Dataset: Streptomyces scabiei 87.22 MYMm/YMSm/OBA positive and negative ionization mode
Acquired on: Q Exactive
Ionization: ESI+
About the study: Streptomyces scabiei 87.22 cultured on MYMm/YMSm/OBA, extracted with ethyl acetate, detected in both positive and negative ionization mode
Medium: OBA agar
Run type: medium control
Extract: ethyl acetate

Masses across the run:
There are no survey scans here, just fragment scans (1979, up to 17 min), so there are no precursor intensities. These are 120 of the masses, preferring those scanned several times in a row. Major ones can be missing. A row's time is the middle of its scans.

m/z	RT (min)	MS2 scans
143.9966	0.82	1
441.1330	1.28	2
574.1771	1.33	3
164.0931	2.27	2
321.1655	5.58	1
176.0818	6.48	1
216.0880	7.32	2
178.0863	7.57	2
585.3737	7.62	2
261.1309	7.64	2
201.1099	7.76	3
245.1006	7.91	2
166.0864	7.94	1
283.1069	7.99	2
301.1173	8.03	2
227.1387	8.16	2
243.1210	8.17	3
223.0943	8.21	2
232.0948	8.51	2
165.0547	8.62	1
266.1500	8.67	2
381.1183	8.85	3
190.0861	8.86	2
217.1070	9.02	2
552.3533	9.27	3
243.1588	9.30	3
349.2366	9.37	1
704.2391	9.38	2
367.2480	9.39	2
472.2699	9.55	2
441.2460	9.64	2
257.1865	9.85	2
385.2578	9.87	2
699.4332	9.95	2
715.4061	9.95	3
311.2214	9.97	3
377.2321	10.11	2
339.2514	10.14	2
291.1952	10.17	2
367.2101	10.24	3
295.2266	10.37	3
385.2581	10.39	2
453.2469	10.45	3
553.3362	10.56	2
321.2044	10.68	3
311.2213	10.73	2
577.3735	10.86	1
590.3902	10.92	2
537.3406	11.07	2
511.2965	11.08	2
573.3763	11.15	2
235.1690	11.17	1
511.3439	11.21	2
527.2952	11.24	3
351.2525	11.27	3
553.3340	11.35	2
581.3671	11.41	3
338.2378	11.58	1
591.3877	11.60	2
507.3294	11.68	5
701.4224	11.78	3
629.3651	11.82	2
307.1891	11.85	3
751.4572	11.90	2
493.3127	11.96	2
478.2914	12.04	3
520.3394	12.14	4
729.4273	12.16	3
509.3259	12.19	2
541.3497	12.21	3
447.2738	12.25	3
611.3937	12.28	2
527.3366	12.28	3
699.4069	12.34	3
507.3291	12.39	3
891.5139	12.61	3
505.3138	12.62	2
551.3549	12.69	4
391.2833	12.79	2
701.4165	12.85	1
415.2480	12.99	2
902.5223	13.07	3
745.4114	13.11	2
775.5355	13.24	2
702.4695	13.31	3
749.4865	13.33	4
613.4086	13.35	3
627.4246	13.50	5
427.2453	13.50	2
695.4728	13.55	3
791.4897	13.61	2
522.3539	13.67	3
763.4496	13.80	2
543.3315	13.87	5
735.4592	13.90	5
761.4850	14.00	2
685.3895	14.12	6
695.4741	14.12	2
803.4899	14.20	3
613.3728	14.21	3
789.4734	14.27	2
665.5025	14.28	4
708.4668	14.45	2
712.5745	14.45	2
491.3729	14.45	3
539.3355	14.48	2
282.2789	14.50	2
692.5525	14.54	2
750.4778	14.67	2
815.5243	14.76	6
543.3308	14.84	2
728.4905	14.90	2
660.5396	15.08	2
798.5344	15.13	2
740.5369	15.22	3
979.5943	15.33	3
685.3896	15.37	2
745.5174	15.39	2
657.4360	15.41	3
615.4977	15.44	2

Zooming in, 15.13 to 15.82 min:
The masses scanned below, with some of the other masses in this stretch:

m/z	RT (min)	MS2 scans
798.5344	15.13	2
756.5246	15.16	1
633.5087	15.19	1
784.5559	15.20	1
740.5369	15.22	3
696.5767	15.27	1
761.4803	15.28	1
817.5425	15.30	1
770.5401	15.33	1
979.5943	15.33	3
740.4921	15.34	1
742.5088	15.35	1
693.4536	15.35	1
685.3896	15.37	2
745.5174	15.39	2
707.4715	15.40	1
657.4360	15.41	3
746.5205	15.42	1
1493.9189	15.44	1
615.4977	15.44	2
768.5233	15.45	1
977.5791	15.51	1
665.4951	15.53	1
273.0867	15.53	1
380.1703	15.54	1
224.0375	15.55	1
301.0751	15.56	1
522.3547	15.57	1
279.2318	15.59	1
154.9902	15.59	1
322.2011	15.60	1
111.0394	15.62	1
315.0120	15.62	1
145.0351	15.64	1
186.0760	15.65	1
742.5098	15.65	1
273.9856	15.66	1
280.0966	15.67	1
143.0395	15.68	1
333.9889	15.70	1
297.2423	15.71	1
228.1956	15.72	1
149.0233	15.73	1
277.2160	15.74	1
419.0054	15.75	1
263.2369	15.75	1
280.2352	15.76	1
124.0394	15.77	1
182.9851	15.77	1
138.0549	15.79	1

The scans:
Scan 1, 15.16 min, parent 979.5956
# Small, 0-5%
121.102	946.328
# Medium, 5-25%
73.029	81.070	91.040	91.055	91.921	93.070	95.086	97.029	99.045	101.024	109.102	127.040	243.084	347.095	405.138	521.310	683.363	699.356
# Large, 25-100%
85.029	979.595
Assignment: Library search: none. No formula scored well. By mass alone: 127.040 C6H7O3+, 109.102 C8H13+, 101.024 C4H5O3+, 99.045 C5H7O2+, 97.029 C5H5O2+, 95.086 C7H11+, 93.070 C7H9+, 85.029 C4H5O2+, 81.070 C6H9+.

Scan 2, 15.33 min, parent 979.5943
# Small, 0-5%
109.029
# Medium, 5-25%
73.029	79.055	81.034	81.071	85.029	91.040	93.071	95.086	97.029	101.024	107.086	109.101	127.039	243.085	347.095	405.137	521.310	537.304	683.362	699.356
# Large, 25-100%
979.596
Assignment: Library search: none. No formula scored well. By mass alone: 127.039 C6H7O3+, 109.101 C8H13+, 109.029 C6H5O2+, 107.086 C8H11+, 101.024 C4H5O3+, 97.029 C5H5O2+, 95.086 C7H11+, 91.040 C3H7O3+, 85.029 C4H5O2+, 81.034 C5H5O+.

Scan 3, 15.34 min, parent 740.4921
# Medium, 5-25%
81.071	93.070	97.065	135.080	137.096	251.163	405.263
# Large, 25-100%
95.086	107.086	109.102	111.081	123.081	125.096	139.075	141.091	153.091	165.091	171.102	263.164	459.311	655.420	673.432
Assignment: Ion C40H70NO11+, likely [M+NH4]+ of C40H66O11; structure open. Confidence 0.89.
Annotated peaks: m/z 81.071 C6H9+ | m/z 93.070 C7H9+ | m/z 95.086 C7H11+ | m/z 97.065 C6H9O+ | m/z 107.086 C8H11+ | m/z 109.102 C8H13+ | m/z 111.081 C7H11O+ | m/z 123.081 C8H11O+ | m/z 125.096 C8H13O+ | m/z 135.080 C9H11O+ | m/z 137.096 C9H13O+ | m/z 139.075 C8H11O2+ | m/z 141.091 C8H13O2+ | m/z 153.091 C9H13O2+ | m/z 165.091 C10H13O2+ | m/z 171.102 C9H15O3+ | m/z 263.164 C16H23O3+ | m/z 459.311 C28H43O5+ | m/z 655.420 C39H59O8+ | m/z 673.432 C39H61O9+

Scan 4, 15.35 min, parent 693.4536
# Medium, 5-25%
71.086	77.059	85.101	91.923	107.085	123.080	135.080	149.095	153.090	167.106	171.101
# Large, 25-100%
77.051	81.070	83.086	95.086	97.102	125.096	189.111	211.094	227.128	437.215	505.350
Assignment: Tentative composition C37H66NaO10+.
Annotated peaks: m/z 71.086 C5H11+ | m/z 77.059 C3H9O2+ | m/z 81.070 C6H9+ | m/z 83.086 C6H11+ | m/z 85.101 C6H13+ | m/z 95.086 C7H11+ | m/z 97.102 C7H13+ | m/z 107.085 C8H11+ | m/z 123.080 C8H11O+ | m/z 125.096 C8H13O+ | m/z 135.080 C9H11O+ | m/z 167.106 C10H15O2+ | m/z 211.094 C9H16NaO4+ | m/z 227.128 C12H19O4+ | m/z 437.215 C21H34NaO8+ | m/z 505.350 C28H50NaO6+

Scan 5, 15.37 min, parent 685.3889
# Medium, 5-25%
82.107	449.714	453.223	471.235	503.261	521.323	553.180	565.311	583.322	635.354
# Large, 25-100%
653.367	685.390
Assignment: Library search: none. Ranked ion formulas (unconfirmed): C41H58NaO5S+ 0.11.

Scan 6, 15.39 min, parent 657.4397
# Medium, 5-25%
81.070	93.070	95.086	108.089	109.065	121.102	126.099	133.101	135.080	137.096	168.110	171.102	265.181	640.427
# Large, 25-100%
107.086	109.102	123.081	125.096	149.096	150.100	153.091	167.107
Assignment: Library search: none. No formula scored well. By mass alone: 171.102 C9H15O3+, 149.096 C10H13O+, 137.096 C9H13O+, 135.080 C9H11O+, 133.101 C10H13+, 125.096 C8H13O+, 123.081 C8H11O+, 121.102 C9H13+, 109.102 C8H13+, 109.065 C7H9O+, 107.086 C8H11+, 95.086 C7H11+, 93.070 C7H9+, 81.070 C6H9+.

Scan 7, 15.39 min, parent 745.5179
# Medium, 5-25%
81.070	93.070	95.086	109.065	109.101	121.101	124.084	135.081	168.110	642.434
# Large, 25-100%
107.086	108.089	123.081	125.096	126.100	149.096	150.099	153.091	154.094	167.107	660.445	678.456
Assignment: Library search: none. No formula scored well. By mass alone: 149.096 C10H13O+, 135.081 C9H11O+, 125.096 C8H13O+, 123.081 C8H11O+, 121.101 C9H13+, 109.101 C8H13+, 109.065 C7H9O+, 107.086 C8H11+, 95.086 C7H11+, 93.070 C7H9+, 81.070 C6H9+.

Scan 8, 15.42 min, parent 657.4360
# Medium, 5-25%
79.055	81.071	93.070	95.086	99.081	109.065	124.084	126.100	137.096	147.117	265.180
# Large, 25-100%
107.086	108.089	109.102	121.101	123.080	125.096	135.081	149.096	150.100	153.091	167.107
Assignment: Tentatively C=CC=CCCC1OC2CCC3(C)OC4C(O)CC5(C)OC(CCC=C(C)C(C)=CC=O)C(C)CC5OC4CC3OC2CCC1(C)O or a related isomer (C39H60O8, [M+H]+). Confidence 0.51.
Structure candidates for C39H60O8 [M+H]+, most likely first: C=CC=CCCC1OC2CCC3(C)OC4C(O)CC5(C)OC(CCC=C(C)C(C)=CC=O)C(C)CC5OC4CC3OC2CCC1(C)O, p=0.15 | C=CC=CCCC1CC(C)(O)CC2OC3CC4OC5CC(C)C(CCC=C(C)C(C)=CC=O)OC5(C)CC(O)C4OC3(C)CCC2O1, p=0.10 | something else, p=0.75
Annotated peaks: m/z 79.055 C6H7+ | m/z 81.071 C6H9+ | m/z 93.070 C7H9+ | m/z 95.086 C7H11+ | m/z 99.081 C6H11O+ | m/z 107.086 C8H11+ | m/z 109.065 C7H9O+ | m/z 109.102 C8H13+ | m/z 121.101 C9H13+ | m/z 123.080 C8H11O+ | m/z 125.096 C8H13O+ | m/z 135.081 C9H11O+ | m/z 137.096 C9H13O+ | m/z 147.117 C11H15+ | m/z 149.096 C10H13O+ | m/z 153.091 C9H13O2+ | m/z 167.107 C10H15O2+ | m/z 265.180 C16H25O3+

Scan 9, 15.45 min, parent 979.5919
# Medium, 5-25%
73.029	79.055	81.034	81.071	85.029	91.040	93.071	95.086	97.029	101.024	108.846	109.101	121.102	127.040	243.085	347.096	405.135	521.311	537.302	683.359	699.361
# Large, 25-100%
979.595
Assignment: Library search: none. No formula scored well. By mass alone: 127.040 C6H7O3+, 109.101 C8H13+, 97.029 C5H5O2+, 95.086 C7H11+, 91.040 C3H7O3+.

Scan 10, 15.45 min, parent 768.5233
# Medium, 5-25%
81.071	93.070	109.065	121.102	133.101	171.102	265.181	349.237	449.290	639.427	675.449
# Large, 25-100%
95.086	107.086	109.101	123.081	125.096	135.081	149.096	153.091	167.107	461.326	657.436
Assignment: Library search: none. No formula scored well. By mass alone: 171.102 C9H15O3+, 149.096 C10H13O+, 135.081 C9H11O+, 133.101 C10H13+, 125.096 C8H13O+, 123.081 C8H11O+, 121.102 C9H13+, 109.101 C8H13+, 109.065 C7H9O+, 107.086 C8H11+, 95.086 C7H11+, 93.070 C7H9+.

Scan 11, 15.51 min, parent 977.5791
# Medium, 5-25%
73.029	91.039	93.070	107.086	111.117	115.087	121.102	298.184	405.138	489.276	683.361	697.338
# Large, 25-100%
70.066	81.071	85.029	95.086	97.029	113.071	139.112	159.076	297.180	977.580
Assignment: Tentative composition C48H85N2O18+. Confidence 0.58.
Annotated peaks: m/z 70.066 C4H8N+ | m/z 73.029 C3H5O2+ | m/z 81.071 C6H9+ | m/z 85.029 C4H5O2+ | m/z 91.039 C3H7O3+ | m/z 93.070 C7H9+ | m/z 95.086 C7H11+ | m/z 97.029 C5H5O2+ | m/z 107.086 C8H11+ | m/z 111.117 C8H15+ | m/z 113.071 C5H9N2O+ | m/z 115.087 C5H11N2O+ | m/z 121.102 C9H13+ | m/z 139.112 C9H15O+ | m/z 159.076 C6H11N2O3+ | m/z 405.138 C30H17N2+ | m/z 489.276 C30H37N2O4+ | m/z 683.361 C30H55N2O15+ | m/z 977.580 C48H85N2O18+ precursor

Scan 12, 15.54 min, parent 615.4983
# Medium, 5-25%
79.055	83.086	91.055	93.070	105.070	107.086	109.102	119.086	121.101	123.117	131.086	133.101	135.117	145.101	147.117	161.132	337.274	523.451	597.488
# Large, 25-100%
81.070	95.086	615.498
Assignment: Ion C39H67O5+, likely [M+H]+ of C39H66O5; structure open. Confidence 0.94.
Annotated peaks: m/z 79.055 C6H7+ | m/z 81.070 C6H9+ | m/z 83.086 C6H11+ | m/z 91.055 C7H7+ | m/z 93.070 C7H9+ | m/z 95.086 C7H11+ | m/z 105.070 C8H9+ | m/z 107.086 C8H11+ | m/z 109.102 C8H13+ | m/z 119.086 C9H11+ | m/z 121.101 C9H13+ | m/z 123.117 C9H15+ | m/z 131.086 C10H11+ | m/z 133.101 C10H13+ | m/z 135.117 C10H15+ | m/z 145.101 C11H13+ | m/z 147.117 C11H15+ | m/z 161.132 C12H17+ | m/z 337.274 C21H37O3+ | m/z 523.451 C36H59O2+ | m/z 597.488 C39H65O4+ | m/z 615.498 C39H67O5+ precursor

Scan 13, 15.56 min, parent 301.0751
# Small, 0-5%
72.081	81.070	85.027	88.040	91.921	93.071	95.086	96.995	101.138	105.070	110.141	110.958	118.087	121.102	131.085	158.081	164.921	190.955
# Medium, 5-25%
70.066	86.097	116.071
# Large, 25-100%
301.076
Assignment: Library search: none. No formula scored well. By mass alone: 121.102 C9H13+, 105.070 C8H9+, 88.040 C3H6NO2+, 81.070 C6H9+, 72.081 C4H10N+.

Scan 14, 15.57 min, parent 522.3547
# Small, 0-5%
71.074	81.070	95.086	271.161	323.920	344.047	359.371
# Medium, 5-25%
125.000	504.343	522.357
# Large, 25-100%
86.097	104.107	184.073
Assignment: Level 3: LPC 18:1 | C26H52NO7P | [M+H]+. The chain is known only by its carbons and double bonds.
Annotated peaks: m/z 86.097 C5H12N+ | m/z 104.107 C5H14NO+ | m/z 125.000 C2H6O4P+ | m/z 184.073 C5H15NO4P+ | m/z 522.357 C26H53NO7P+ precursor

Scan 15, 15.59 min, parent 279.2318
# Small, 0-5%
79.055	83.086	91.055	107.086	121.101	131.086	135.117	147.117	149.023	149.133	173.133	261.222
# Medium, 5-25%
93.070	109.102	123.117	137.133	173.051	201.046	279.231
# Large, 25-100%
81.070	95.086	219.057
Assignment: Ion formula C18H31O2+; adduct and structure open.

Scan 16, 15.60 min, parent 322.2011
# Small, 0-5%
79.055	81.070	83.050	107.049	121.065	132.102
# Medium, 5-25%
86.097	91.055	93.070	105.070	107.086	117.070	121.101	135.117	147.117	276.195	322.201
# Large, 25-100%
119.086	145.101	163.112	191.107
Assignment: [M+H]+ of C18H27NO4; probably CFA-L-isoleucine, CCC1C=C(C(=O)NC(C(=O)O)C(C)CC)C2CCC(=O)C2C1 or a near isomer. Confidence 0.71. Class: Carboxylic acids and derivatives.
Structure candidates for C18H27NO4 [M+H]+, most likely first: CFA-L-isoleucine, CCC1C=C(C(=O)NC(C(=O)O)C(C)CC)C2CCC(=O)C2C1, p=0.44 | something else, p=0.56
Annotated peaks: m/z 79.055 C6H7+ | m/z 86.097 C5H12N+ | m/z 91.055 C7H7+ | m/z 93.070 C7H9+ | m/z 105.070 C8H9+ | m/z 107.086 C8H11+ | m/z 117.070 C9H9+ | m/z 119.086 C9H11+ | m/z 121.101 C9H13+ | m/z 135.117 C10H15+ | m/z 145.101 C11H13+ | m/z 147.117 C11H15+ | m/z 163.112 C11H15O+ | m/z 191.107 C12H15O2+ | m/z 276.195 C17H26NO2+ | m/z 322.201 C18H28NO4+ precursor

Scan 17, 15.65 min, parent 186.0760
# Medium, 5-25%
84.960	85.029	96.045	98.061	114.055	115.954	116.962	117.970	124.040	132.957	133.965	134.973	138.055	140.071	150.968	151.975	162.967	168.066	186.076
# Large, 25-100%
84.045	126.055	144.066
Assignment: Ion formula C8H12NO4+; adduct and structure open. Confidence 1.00.
Structure candidates, most likely first: CC(=O)NC1C2OCC(O2)C(O)C1O as [M+H-H2O]+, p=0.06 | N-acetylglucosamine, CC(=O)NC1C(O)OC(CO)C(O)C1O as [M+H-2H2O]+, p=0.05 | CC(=O)NC1=CC(O)C(CO)OC1O as [M+H-H2O]+, p=0.03 | something else, p=0.86
Annotated peaks: m/z 84.045 C4H6NO+ | m/z 85.029 C4H5O2+ | m/z 96.045 C5H6NO+ | m/z 98.061 C5H8NO+ | m/z 114.055 C5H8NO2+ | m/z 124.040 C6H6NO2+ | m/z 126.055 C6H8NO2+ | m/z 138.055 C7H8NO2+ | m/z 140.071 C7H10NO2+ | m/z 144.066 C6H10NO3+ | m/z 168.066 C8H10NO3+ | m/z 186.076 C8H12NO4+ precursor

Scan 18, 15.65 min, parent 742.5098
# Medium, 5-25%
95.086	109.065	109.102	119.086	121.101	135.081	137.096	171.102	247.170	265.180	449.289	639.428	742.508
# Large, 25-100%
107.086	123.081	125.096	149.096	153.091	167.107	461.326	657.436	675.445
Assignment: [M+NH4]+ of C40H68O11; best candidate, uncertain: Nigericin, COC1CC(CC2CCC(C)C(C(C)C(=O)O)O2)OC2(OC(C)(C3CCC(C)(C4OC(C5OC(O)(CO)C(C)CC5C)CC4C)O3)CC2C)C1C. Confidence 0.53.
Structure candidates for C40H68O11 [M+NH4]+, most likely first: Nigericin, COC1CC(CC2CCC(C)C(C(C)C(=O)O)O2)OC2(OC(C)(C3CCC(C)(C4OC(C5OC(O)(CO)C(C)CC5C)CC4C)O3)CC2C)C1C, p=0.53 | Abierixin, COC1CC(CC(O)CCC(C)C=C(C)C(=O)O)OC2(OC(C)(C3CCC(C)(C4OC(C5OC(O)(CO)C(C)CC5C)CC4C)O3)CC2C)C1C, p=0.12 | CC1CC(C)C(O)(CO)OC1C1CC(C)C(C2(C)CCC(C3(C)CC(C)C4(OC(CC5CCC(C)C(C(C)C(=O)O)O5)CC(CO)C4C)O3)O2)O1, p=0.04 | something else, p=0.31
Annotated peaks: m/z 95.086 C7H11+ | m/z 107.086 C8H11+ | m/z 109.065 C7H9O+ | m/z 109.102 C8H13+ | m/z 119.086 C9H11+ | m/z 121.101 C9H13+ | m/z 123.081 C8H11O+ | m/z 125.096 C8H13O+ | m/z 135.081 C9H11O+ | m/z 137.096 C9H13O+ | m/z 149.096 C10H13O+ | m/z 153.091 C9H13O2+ | m/z 167.107 C10H15O2+ | m/z 171.102 C9H15O3+ | m/z 247.170 C16H23O2+ | m/z 265.180 C16H25O3+ | m/z 461.326 C28H45O5+ | m/z 639.428 C39H59O7+ | m/z 657.436 C39H61O8+ | m/z 742.508 C40H72NO11+ precursor

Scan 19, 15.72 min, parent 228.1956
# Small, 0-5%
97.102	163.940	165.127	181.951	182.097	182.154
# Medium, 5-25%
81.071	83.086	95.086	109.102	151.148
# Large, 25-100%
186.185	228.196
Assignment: Ion C13H26NO2+, likely [M+H]+ of C13H25NO2; structure open. Confidence 0.94.
Structure candidates for C13H25NO2 [M+H]+, most likely first: N-(9-methyl-8-oxodecyl)acetamide, CC(=O)NCCCCCCCC(=O)C(C)C, p=0.14 | N-(10-oxoundecyl)acetamide, CC(=O)CCCCCCCCCNC(C)=O, p=0.13 | CCCC(O)CC1CCCC(CC(C)=O)N1, p=0.12 | N-(8-oxoundecyl)acetamide, CCCC(=O)CCCCCCCNC(C)=O, p=0.04 | something else, p=0.57
Annotated peaks: m/z 81.071 C6H9+ | m/z 83.086 C6H11+ | m/z 95.086 C7H11+ | m/z 97.102 C7H13+ | m/z 109.102 C8H13+ | m/z 151.148 C11H19+ | m/z 186.185 C11H24NO+ | m/z 228.196 C13H26NO2+ precursor

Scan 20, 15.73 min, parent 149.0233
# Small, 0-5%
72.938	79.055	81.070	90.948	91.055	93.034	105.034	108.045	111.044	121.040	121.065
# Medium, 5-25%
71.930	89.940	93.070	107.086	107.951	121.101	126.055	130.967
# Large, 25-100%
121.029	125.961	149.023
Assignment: Reads as inorganic or metal-containing ion. Confidence 0.80.

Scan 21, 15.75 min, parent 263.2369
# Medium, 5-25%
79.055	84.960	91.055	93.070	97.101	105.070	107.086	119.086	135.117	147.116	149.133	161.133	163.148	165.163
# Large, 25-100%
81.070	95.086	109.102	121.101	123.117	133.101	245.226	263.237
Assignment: A weak lead: FA 18:2, C18H32O2, [M+H-H2O]+. Confidence 0.68.
Annotated peaks: m/z 79.055 C6H7+ | m/z 81.070 C6H9+ | m/z 91.055 C7H7+ | m/z 93.070 C7H9+ | m/z 95.086 C7H11+ | m/z 97.101 C7H13+ | m/z 105.070 C8H9+ | m/z 107.086 C8H11+ | m/z 109.102 C8H13+ | m/z 119.086 C9H11+ | m/z 121.101 C9H13+ | m/z 123.117 C9H15+ | m/z 133.101 C10H13+ | m/z 135.117 C10H15+ | m/z 147.116 C11H15+ | m/z 149.133 C11H17+ | m/z 161.133 C12H17+ | m/z 163.148 C12H19+ | m/z 165.163 C12H21+ | m/z 245.226 C18H29+ | m/z 263.237 C18H31O+ precursor

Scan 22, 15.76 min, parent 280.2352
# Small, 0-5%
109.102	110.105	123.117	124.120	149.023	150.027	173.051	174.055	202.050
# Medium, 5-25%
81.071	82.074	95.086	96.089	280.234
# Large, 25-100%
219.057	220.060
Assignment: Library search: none. No formula scored well.

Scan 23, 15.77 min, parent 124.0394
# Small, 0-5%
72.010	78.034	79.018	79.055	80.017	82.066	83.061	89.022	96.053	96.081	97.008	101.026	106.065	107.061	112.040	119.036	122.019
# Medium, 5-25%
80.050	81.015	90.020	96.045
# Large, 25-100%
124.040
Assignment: Ion C6H6NO2+, likely [M+H]+ of C6H5NO2; structure open.

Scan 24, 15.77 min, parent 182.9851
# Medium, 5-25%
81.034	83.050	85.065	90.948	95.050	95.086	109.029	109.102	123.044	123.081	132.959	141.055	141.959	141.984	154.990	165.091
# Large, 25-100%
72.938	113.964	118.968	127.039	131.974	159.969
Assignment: Reads as inorganic or metal-containing ion. Confidence 0.80.

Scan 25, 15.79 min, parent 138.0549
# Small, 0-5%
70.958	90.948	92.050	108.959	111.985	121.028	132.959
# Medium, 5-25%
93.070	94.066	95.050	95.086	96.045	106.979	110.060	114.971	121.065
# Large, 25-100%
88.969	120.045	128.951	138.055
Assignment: Ion formula C7H8NO2+; adduct and structure open.

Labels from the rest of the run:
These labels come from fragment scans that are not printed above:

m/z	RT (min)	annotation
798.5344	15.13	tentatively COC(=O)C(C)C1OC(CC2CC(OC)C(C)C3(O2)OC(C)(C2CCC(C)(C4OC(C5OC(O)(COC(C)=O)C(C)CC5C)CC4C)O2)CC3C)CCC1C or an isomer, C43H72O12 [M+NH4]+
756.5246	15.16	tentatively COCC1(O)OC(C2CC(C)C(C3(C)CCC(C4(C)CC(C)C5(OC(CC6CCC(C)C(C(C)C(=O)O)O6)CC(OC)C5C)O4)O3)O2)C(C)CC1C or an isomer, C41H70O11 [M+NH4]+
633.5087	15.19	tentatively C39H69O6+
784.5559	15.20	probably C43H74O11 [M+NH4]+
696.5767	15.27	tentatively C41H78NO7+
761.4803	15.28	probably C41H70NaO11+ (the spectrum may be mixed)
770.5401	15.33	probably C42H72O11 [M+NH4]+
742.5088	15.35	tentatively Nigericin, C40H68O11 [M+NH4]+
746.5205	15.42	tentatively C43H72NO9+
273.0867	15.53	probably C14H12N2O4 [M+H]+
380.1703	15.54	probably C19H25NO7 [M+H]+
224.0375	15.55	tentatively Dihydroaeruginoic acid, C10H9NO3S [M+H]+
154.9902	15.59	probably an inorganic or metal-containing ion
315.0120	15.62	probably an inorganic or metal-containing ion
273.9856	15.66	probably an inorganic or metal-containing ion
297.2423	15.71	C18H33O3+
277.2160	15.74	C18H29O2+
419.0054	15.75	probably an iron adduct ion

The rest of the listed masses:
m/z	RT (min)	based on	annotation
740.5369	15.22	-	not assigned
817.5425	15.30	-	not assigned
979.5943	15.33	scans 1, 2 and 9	not assigned
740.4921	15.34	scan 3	probably C40H66O11 [M+NH4]+
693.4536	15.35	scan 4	tentatively C37H66NaO10+
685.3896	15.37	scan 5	not assigned
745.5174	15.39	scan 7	not assigned
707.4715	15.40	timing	probably [M+H-H2O]+ of the molecule that gives 742.5088 (tentatively Nigericin)
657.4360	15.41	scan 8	tentatively C=CC=CCCC1OC2CCC3(C)OC4C(O)CC5(C)OC(CCC=C(C)C(C)=CC=O)C(C)CC5OC4CC3OC2CCC1(C)O or an isomer, C39H60O8 [M+H]+
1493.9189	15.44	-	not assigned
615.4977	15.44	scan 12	probably C39H66O5 [M+H]+
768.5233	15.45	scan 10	not assigned
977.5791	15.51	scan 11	tentatively C48H85N2O18+
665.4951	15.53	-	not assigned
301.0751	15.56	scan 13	not assigned
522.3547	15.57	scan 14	LPC 18:1, C26H52NO7P [M+H]+
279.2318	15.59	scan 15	probably C18H31O2+
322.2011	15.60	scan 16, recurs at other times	likely CFA-L-isoleucine or an isomer, C18H27NO4 [M+H]+ (perhaps background, or a peak's tail)
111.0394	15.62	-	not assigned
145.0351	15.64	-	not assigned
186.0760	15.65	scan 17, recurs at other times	C8H12NO4+ (perhaps background, or a peak's tail)
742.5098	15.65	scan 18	tentatively Nigericin, C40H68O11 [M+NH4]+
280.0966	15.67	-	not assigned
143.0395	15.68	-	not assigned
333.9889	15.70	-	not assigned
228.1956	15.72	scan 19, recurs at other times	probably C13H25NO2 [M+H]+ (perhaps background, or a peak's tail)
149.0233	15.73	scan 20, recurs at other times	probably an inorganic or metal-containing ion (perhaps background, or a peak's tail)
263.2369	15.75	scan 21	tentatively FA 18:2, C18H32O2 [M+H-H2O]+
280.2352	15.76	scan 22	not assigned
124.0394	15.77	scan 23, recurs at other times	probably C6H5NO2 [M+H]+ (perhaps background, or a peak's tail)
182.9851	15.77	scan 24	probably an inorganic or metal-containing ion
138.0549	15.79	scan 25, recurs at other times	probably C7H8NO2+ (perhaps background, or a peak's tail)

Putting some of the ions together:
- At 15.35 min, 2 masses probably come from one molecule, tentatively Nigericin (C40H68O11): 742.5088 [M+NH4]+ and 707.4715 [M+H-H2O]+.